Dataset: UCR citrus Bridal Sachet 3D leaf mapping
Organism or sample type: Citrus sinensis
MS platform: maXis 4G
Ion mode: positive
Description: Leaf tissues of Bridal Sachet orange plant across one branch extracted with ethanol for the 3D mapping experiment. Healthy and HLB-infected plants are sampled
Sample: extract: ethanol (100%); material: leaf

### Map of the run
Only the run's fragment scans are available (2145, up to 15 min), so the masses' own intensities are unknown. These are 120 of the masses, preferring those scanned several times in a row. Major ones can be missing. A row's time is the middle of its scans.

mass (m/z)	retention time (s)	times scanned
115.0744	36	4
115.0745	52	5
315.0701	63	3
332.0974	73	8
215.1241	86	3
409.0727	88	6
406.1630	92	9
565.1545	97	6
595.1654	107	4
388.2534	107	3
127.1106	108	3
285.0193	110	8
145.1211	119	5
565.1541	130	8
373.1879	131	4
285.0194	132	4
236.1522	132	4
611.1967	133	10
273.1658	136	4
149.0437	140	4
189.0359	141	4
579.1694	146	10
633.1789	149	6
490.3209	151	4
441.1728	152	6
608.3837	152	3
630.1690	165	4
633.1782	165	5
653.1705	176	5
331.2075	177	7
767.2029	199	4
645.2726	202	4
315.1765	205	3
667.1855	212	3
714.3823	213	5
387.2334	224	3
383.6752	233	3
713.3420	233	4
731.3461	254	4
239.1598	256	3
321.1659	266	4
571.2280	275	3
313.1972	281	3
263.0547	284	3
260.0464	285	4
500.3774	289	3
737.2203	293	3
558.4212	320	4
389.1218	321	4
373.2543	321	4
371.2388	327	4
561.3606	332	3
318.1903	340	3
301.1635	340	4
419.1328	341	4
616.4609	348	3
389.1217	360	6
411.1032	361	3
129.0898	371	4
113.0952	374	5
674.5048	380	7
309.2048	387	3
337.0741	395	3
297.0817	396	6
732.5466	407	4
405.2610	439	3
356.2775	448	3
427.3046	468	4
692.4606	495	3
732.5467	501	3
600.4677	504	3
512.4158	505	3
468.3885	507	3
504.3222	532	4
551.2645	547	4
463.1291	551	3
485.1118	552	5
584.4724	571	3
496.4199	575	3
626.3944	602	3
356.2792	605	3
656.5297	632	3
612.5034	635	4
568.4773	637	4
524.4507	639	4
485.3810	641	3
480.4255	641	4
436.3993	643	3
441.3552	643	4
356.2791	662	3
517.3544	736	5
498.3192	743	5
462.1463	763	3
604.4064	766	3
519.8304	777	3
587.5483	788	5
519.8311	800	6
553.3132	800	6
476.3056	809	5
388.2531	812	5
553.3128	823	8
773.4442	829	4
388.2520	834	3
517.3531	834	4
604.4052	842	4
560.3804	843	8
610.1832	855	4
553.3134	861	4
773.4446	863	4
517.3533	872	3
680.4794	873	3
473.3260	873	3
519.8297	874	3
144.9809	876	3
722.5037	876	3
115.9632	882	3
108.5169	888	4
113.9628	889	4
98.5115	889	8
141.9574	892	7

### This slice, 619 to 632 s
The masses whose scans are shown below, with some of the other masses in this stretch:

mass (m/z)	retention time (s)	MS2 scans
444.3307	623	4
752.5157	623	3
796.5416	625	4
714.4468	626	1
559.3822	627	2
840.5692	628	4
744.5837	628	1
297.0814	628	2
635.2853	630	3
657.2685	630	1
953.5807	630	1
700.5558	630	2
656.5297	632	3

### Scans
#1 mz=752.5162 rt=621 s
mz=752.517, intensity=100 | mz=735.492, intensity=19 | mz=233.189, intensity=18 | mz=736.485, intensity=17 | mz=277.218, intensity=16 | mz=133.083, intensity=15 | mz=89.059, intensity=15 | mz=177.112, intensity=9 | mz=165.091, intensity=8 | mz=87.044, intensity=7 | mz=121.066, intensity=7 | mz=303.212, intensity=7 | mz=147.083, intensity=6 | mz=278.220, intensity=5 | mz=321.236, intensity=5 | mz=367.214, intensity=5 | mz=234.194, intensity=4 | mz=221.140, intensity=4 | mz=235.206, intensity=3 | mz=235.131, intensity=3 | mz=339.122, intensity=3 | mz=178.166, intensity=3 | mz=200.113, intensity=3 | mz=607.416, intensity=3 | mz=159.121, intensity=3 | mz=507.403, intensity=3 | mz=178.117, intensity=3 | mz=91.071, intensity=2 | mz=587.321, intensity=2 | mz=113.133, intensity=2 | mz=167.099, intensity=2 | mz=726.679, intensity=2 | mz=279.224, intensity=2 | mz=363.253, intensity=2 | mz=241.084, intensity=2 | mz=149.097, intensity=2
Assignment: Tentative composition C38H74NO13+. Confidence 0.89.
Peak assignments: 752.517 C38H74NO13+ precursor; 736.485 C37H70NO13+; 735.492 C38H71O13+; 607.416 C35H59O8+; 363.253 C22H35O4+; 339.122 C20H19O5+; 303.212 C23H27+; 277.218 C18H29O2+; 241.084 C15H13O3+; 235.206 C16H27O+; 235.131 C14H19O3+; 233.189 C16H25O+; 177.112 C8H17O4+; 165.091 C10H13O2+; 149.097 C10H13O+; 121.066 C8H9O+; 113.133 C8H17+; 89.059 C4H9O2+; 87.044 C4H7O2+

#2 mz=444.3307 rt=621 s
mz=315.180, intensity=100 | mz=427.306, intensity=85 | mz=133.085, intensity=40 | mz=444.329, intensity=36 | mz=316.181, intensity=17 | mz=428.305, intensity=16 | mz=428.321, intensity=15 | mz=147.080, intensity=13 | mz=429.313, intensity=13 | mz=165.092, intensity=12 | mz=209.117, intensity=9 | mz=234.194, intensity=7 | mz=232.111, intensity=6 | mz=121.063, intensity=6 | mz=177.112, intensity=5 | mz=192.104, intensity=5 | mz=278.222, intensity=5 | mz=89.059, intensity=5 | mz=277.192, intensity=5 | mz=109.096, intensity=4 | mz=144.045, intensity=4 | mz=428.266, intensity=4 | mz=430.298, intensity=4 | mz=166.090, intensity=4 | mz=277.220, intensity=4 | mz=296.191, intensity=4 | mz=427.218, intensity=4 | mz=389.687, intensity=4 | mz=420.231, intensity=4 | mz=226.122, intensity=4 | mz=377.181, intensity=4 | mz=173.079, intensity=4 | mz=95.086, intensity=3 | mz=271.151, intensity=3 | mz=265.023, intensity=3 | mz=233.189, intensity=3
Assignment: Likely CC(C)(C)CC(C)(C)c1ccc(OCCOCCOCCOCCOCCO)cc1 (C24H42O6, [M+NH4]+). Confidence 0.72. Class: Benzene and substituted derivatives. This scan alone may not settle the call.
Candidates for C24H42O6 [M+NH4]+, with the chance of each: CC(C)(C)CC(C)(C)c1ccc(OCCOCCOCCOCCOCCO)cc1 (0.72); none of these (0.28)
Peak assignments: 444.329 C24H46NO6+ precursor; 427.306 C24H43O6+; 315.180 C16H27O6+; 209.117 C12H17O3+; 147.080 C10H11O+; 121.063 C8H9O+

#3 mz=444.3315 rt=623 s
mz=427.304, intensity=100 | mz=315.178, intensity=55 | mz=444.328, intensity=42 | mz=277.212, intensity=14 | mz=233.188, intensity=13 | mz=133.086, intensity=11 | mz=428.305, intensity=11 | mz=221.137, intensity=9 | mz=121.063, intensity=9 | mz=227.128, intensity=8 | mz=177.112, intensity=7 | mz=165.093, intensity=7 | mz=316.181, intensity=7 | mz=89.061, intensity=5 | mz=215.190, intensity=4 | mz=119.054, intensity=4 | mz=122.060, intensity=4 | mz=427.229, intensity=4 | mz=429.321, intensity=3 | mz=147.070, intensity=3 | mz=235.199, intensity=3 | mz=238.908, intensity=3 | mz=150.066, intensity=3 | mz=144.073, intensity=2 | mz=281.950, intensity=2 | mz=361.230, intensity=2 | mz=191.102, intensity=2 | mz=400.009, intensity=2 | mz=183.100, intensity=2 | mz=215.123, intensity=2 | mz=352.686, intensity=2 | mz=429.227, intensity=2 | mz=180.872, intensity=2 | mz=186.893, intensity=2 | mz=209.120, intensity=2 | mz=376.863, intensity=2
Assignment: Tentatively CC(C)(C)CC(C)(C)c1ccc(OCCOCCOCCOCCOCCO)cc1 (C24H42O6, [M+NH4]+). This scan alone may not settle the call. Confidence 0.66.
Candidates for C24H42O6 [M+NH4]+, with the chance of each: CC(C)(C)CC(C)(C)c1ccc(OCCOCCOCCOCCOCCO)cc1 (0.66); none of these (0.34)
Peak assignments: 444.328 C24H46NO6+ precursor; 427.304 C24H43O6+; 315.178 C16H27O6+; 233.188 C16H25O+; 227.128 C12H19O4+; 121.063 C8H9O+

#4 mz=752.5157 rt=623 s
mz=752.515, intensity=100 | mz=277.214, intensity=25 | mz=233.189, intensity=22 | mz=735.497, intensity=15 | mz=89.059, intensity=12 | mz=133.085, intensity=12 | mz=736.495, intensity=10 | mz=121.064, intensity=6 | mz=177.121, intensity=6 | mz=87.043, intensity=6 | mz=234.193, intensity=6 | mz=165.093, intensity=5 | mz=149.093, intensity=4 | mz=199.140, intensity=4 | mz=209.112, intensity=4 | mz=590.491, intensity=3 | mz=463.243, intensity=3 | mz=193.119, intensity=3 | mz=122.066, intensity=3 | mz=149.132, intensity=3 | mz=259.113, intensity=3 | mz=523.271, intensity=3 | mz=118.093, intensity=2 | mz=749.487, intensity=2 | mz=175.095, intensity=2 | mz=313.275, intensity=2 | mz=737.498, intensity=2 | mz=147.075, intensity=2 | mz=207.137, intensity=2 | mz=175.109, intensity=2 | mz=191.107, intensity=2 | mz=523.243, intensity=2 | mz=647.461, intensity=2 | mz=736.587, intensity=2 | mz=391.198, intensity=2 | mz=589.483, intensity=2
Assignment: Tentative composition C38H74NO13+. Confidence 0.60.
Peak assignments: 752.515 C38H74NO13+ precursor; 589.483 C37H65O5+; 523.271 C24H43O12+; 313.275 C19H37O3+; 277.214 C18H29O2+; 259.113 C19H15O+; 233.189 C16H25O+; 207.137 C13H19O2+; 191.107 C12H15O2+; 175.095 C8H15O4+; 149.132 C11H17+; 133.085 C6H13O3+; 121.064 C8H9O+; 89.059 C4H9O2+; 87.043 C4H7O2+

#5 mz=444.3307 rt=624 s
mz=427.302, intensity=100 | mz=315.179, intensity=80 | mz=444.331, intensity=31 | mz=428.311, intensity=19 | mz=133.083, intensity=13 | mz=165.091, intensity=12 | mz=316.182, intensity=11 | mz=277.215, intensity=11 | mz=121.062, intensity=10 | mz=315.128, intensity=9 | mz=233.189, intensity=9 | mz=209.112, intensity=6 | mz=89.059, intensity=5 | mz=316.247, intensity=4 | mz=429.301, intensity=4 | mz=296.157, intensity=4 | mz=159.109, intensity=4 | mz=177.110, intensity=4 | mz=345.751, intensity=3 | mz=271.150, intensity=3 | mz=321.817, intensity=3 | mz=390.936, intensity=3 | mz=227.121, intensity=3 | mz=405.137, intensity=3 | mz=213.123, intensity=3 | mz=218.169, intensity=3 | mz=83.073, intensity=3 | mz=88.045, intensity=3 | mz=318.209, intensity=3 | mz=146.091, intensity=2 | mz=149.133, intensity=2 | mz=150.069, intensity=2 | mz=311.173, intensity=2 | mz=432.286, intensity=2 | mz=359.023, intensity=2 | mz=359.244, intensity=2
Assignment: Likely CC(C)(C)CC(C)(C)c1ccc(OCCOCCOCCOCCOCCO)cc1 (C24H42O6, [M+NH4]+). Confidence 0.73. Class: Benzene and substituted derivatives.
Candidates for C24H42O6 [M+NH4]+, with the chance of each: CC(C)(C)CC(C)(C)c1ccc(OCCOCCOCCOCCOCCO)cc1 (0.73); CCCCCC(C)(C)c1ccc(OCCOCCOCCOCCOCCO)cc1 (0.05); none of these (0.22)
Peak assignments: 444.331 C24H46NO6+ precursor; 427.302 C24H43O6+; 316.247 C17H34NO4+; 315.179 C16H27O6+; 233.189 C16H25O+; 165.091 C10H13O2+

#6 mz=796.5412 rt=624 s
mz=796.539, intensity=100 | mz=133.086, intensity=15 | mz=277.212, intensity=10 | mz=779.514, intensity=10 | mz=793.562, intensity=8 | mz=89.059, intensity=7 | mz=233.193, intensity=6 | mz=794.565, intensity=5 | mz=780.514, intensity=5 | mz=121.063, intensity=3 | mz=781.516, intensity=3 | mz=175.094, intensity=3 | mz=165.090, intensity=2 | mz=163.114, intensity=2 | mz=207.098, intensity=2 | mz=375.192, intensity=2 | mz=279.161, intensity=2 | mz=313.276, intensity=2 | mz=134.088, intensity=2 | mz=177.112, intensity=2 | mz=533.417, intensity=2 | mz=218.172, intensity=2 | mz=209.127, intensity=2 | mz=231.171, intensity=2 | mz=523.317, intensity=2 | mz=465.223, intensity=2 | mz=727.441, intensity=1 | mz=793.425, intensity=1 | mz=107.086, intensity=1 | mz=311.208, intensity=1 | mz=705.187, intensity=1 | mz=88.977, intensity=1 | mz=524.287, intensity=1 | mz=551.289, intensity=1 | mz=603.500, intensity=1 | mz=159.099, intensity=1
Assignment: Tentative composition C40H78NO14+. Confidence 0.63.
Candidates for C40H74O14 [M+NH4]+, with the chance of each: Triton X-100.13, CC(C)(C)CC(C)(C)c1ccc(OCCOCCOCCOCCOCCOCCOCCOCCOCCOCCOCCOCCOCCO)cc1 (0.10); CCCCCCCCc1ccc(OCCOCCOCCOCCOCCOCCOCCOCCOCCOCCOCCOCCOCCO)cc1 (0.09); none of these (0.81)
Peak assignments: 796.539 C40H78NO14+ precursor; 779.514 C40H75O14+; 603.500 C38H67O5+; 375.192 C25H27O3+; 231.171 C16H23O+; 218.172 C11H24NO3+; 177.112 C8H17O4+; 165.090 C10H13O2+; 133.086 C6H13O3+; 121.063 C8H9O+; 107.086 C8H11+; 89.059 C4H9O2+

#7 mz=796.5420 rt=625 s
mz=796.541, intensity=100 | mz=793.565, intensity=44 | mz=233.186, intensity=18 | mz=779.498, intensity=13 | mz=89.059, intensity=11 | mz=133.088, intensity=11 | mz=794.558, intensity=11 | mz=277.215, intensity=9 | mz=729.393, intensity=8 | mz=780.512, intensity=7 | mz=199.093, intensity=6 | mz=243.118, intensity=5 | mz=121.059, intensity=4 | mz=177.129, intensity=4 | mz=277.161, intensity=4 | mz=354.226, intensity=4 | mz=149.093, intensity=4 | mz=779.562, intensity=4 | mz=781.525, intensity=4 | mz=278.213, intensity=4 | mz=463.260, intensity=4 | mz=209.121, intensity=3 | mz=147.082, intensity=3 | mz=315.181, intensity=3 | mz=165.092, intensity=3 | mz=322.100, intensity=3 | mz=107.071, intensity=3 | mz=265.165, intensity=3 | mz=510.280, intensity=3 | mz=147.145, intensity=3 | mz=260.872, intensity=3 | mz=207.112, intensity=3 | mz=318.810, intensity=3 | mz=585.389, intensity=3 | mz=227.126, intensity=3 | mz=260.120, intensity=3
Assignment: Tentative composition C40H78NO14+. This scan alone may not settle the call.

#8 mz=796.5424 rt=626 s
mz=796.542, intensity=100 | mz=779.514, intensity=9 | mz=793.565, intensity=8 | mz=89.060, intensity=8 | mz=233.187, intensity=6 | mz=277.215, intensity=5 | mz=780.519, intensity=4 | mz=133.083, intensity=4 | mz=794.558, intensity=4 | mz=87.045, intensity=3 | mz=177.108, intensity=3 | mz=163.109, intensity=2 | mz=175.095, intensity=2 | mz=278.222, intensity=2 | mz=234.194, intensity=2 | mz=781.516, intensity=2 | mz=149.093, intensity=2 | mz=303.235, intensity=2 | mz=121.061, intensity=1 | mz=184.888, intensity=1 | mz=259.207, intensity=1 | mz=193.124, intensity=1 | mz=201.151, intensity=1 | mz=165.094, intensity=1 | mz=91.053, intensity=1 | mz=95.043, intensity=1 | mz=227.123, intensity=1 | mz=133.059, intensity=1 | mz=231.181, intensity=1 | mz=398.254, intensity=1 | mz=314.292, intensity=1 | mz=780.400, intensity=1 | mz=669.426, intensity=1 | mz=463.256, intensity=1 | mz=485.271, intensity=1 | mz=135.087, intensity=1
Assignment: Tentative composition C40H78NO14+. This scan alone may not settle the call.

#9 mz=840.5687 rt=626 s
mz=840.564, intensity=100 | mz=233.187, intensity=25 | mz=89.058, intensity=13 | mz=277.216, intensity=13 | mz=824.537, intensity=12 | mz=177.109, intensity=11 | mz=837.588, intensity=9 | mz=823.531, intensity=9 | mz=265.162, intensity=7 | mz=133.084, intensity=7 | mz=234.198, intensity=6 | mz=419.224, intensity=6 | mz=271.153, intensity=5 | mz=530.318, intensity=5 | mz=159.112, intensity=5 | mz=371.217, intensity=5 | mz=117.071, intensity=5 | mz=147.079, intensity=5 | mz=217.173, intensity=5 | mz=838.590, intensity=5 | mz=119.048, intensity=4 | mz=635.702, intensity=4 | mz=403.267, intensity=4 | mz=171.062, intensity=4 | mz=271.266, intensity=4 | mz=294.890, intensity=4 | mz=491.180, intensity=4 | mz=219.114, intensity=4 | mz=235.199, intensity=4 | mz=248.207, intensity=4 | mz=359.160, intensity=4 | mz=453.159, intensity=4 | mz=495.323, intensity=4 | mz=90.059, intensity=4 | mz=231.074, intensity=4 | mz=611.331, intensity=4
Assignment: The ion is C42H82NO15+. This scan alone may not settle the call. Confidence 0.92.
Peak assignments: 840.564 C42H82NO15+ precursor; 824.537 C41H78NO15+; 823.531 C42H79O15+; 611.331 C28H51O14+; 530.318 C23H48NO12+; 419.224 C20H35O9+; 403.267 C21H39O7+; 371.217 C23H31O4+; 359.160 C24H23O3+; 277.216 C18H29O2+; 271.153 C14H23O5+; 265.162 C12H25O6+; 233.187 C16H25O+; 219.114 C17H15+; 147.079 C10H11O+; 133.084 C6H13O3+; 119.048 C8H7O+; 117.071 C9H9+; 89.058 C4H9O2+

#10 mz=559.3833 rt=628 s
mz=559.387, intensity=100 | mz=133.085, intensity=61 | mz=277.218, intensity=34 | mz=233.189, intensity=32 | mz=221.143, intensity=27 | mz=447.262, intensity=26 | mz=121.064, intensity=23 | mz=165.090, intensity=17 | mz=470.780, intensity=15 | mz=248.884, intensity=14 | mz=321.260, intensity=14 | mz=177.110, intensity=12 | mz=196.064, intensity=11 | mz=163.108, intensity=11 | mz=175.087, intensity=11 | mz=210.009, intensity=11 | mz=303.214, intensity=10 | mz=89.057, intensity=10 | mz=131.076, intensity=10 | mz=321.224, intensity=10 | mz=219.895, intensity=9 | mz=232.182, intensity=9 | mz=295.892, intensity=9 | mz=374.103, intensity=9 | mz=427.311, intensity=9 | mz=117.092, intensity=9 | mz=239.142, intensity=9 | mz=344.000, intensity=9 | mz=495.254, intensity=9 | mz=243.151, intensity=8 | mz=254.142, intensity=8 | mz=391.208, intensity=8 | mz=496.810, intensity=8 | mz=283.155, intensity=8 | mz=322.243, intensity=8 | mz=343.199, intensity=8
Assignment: Tentative composition C30H55O9+.

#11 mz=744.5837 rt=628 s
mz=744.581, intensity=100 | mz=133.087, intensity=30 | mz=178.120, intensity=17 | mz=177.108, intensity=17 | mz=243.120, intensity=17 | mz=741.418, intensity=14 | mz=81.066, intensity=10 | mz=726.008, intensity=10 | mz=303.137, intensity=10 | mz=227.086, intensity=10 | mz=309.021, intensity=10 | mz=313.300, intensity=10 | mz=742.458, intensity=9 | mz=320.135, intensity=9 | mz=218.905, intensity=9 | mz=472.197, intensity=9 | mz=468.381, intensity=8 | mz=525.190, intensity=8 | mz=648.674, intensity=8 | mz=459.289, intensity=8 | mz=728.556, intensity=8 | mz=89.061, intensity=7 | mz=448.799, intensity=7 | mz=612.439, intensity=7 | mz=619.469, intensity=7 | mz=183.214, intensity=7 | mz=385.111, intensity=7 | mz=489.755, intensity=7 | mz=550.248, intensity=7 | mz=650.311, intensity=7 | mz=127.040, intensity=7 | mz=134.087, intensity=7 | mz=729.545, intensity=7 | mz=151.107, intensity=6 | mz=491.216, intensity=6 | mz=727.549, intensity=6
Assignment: Tentative composition C38H82NO12+. The call may need more than this one scan.

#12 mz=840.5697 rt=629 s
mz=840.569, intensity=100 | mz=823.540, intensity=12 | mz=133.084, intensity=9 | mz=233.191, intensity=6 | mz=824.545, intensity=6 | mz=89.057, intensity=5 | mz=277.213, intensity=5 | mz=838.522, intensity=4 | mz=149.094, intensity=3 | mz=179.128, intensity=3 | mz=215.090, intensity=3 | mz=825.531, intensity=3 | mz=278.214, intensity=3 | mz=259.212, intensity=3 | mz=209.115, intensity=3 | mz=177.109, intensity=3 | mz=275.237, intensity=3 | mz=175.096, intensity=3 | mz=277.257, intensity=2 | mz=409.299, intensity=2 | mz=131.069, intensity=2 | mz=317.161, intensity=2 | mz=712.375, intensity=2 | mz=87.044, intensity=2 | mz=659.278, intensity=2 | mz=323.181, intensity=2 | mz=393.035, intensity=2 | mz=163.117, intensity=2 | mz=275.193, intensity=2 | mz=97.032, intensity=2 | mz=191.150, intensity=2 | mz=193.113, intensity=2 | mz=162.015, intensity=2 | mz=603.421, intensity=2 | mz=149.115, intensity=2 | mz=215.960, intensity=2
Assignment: Tentative composition C42H82NO15+. This scan alone may not settle the call. Confidence 0.74.
Peak assignments: 840.569 C42H82NO15+ precursor; 823.540 C42H79O15+; 323.181 C25H23+; 277.213 C18H29O2+; 275.237 C19H31O+; 233.191 C16H25O+; 215.090 C10H15O5+; 209.115 C12H17O3+; 179.128 C8H19O4+; 175.096 C8H15O4+; 149.094 C10H13O+; 133.084 C6H13O3+; 131.069 C6H11O3+; 87.044 C4H7O2+

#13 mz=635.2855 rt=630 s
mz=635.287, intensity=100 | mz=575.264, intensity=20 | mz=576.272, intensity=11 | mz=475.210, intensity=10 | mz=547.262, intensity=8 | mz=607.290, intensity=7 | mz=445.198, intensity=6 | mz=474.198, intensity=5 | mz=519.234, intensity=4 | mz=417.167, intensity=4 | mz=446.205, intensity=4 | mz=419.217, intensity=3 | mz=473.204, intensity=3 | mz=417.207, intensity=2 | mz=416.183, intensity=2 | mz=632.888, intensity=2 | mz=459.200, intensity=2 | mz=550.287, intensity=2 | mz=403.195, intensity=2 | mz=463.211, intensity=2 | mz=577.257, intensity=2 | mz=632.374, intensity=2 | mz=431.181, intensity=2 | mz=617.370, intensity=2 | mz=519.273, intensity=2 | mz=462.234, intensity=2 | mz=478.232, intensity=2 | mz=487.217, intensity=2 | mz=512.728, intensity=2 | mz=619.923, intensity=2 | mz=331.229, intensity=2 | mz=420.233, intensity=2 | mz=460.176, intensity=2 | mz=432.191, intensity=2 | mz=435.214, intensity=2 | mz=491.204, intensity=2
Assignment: Precursor loses CO to 607.290, C2H4O2 to 575.264.

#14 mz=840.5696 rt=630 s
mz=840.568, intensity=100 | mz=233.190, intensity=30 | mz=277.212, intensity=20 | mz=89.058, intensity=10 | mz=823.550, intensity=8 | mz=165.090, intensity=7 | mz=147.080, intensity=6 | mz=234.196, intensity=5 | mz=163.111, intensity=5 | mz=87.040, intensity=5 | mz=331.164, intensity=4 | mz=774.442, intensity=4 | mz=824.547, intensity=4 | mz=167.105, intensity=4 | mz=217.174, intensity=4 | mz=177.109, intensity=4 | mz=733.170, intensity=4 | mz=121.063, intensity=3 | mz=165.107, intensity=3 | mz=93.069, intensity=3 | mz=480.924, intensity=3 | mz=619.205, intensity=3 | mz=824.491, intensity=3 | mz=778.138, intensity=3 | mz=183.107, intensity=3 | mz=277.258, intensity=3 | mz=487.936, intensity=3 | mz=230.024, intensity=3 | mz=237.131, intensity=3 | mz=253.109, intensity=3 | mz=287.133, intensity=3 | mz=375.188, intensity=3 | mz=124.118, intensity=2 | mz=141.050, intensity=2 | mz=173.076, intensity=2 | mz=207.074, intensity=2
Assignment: Ion C42H82NO15+, likely [M+NH4]+ of C42H78O15; structure open. This scan alone may not settle the call. Confidence 0.87.
Candidates for C42H78O15 [M+NH4]+, with the chance of each: Triton X-100.14, CC(C)(C)CC(C)(C)c1ccc(OCCOCCOCCOCCOCCOCCOCCOCCOCCOCCOCCOCCOCCOCCO)cc1 (0.30); CCCCCCCCc1ccc(OCCOCCOCCOCCOCCOCCOCCOCCOCCOCCOCCOCCOCCOCCO)cc1 (0.09); none of these (0.61)
Peak assignments: 840.568 C42H82NO15+ precursor; 287.133 C10H23O9+; 237.131 C10H21O6+; 233.190 C16H25O+; 167.105 C10H15O2+; 165.090 C10H13O2+; 163.111 C11H15O+; 147.080 C10H11O+; 121.063 C8H9O+; 93.069 C7H9+; 89.058 C4H9O2+

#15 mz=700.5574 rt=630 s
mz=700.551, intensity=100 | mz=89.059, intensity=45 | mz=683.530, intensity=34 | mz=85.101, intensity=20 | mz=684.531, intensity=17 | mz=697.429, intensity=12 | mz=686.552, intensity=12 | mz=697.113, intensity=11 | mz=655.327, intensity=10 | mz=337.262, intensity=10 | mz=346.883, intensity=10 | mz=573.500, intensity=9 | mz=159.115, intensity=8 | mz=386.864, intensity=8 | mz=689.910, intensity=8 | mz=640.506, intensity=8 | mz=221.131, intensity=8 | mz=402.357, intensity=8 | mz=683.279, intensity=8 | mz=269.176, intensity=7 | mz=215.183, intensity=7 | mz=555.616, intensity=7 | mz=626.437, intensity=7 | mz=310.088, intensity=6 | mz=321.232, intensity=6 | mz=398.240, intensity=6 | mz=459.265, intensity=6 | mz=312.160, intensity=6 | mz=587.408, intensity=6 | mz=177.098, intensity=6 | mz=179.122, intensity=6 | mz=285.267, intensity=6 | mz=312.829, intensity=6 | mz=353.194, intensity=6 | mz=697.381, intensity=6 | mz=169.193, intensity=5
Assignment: Tentative composition C36H78NO11+. This scan alone may not settle the call.

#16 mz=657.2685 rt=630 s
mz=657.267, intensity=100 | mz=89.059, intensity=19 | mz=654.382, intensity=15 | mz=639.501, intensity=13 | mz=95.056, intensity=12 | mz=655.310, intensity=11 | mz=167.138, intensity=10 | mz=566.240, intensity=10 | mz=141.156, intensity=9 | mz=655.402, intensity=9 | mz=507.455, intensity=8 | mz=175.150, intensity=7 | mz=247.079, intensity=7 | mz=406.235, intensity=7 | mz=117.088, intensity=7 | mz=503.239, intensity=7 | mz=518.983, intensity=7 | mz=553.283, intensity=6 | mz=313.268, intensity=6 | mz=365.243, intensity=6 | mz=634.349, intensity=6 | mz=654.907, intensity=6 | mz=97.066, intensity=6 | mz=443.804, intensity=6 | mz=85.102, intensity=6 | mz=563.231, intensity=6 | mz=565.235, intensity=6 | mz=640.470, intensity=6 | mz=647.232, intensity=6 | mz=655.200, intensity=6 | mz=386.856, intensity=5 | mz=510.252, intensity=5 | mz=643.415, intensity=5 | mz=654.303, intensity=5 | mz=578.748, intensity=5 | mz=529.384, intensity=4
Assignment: Low-mass fragments fit 97.066 C6H9O+, 89.059 C4H9O2+, 85.102 C6H13+. Possible markers: 89.059 (polyethylene glycol unit).

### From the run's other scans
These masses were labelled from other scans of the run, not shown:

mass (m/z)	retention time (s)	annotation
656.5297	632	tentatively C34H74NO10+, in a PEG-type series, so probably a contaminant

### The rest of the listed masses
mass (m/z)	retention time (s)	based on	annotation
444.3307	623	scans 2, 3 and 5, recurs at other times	likely CC(C)(C)CC(C)(C)c1ccc(OCCOCCOCCOCCOCCO)cc1, C24H42O6 [M+NH4]+, usually a lab contaminant (perhaps background, or a peak's tail)
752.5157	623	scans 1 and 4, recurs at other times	tentatively C38H74NO13+ (perhaps background, or a peak's tail)
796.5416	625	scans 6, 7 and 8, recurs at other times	tentatively C40H78NO14+ (perhaps background, or a peak's tail)
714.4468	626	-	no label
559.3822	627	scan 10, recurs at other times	tentatively C30H55O9+ (perhaps background, or a peak's tail)
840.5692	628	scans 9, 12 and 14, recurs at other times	probably C42H78O15 [M+NH4]+ (perhaps background, or a peak's tail)
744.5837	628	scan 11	tentatively C38H82NO12+, in a PEG-type series, so probably a contaminant
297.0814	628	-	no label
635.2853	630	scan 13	no label
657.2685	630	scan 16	no label
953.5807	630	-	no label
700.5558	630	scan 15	tentatively C36H78NO11+, in a PEG-type series, so probably a contaminant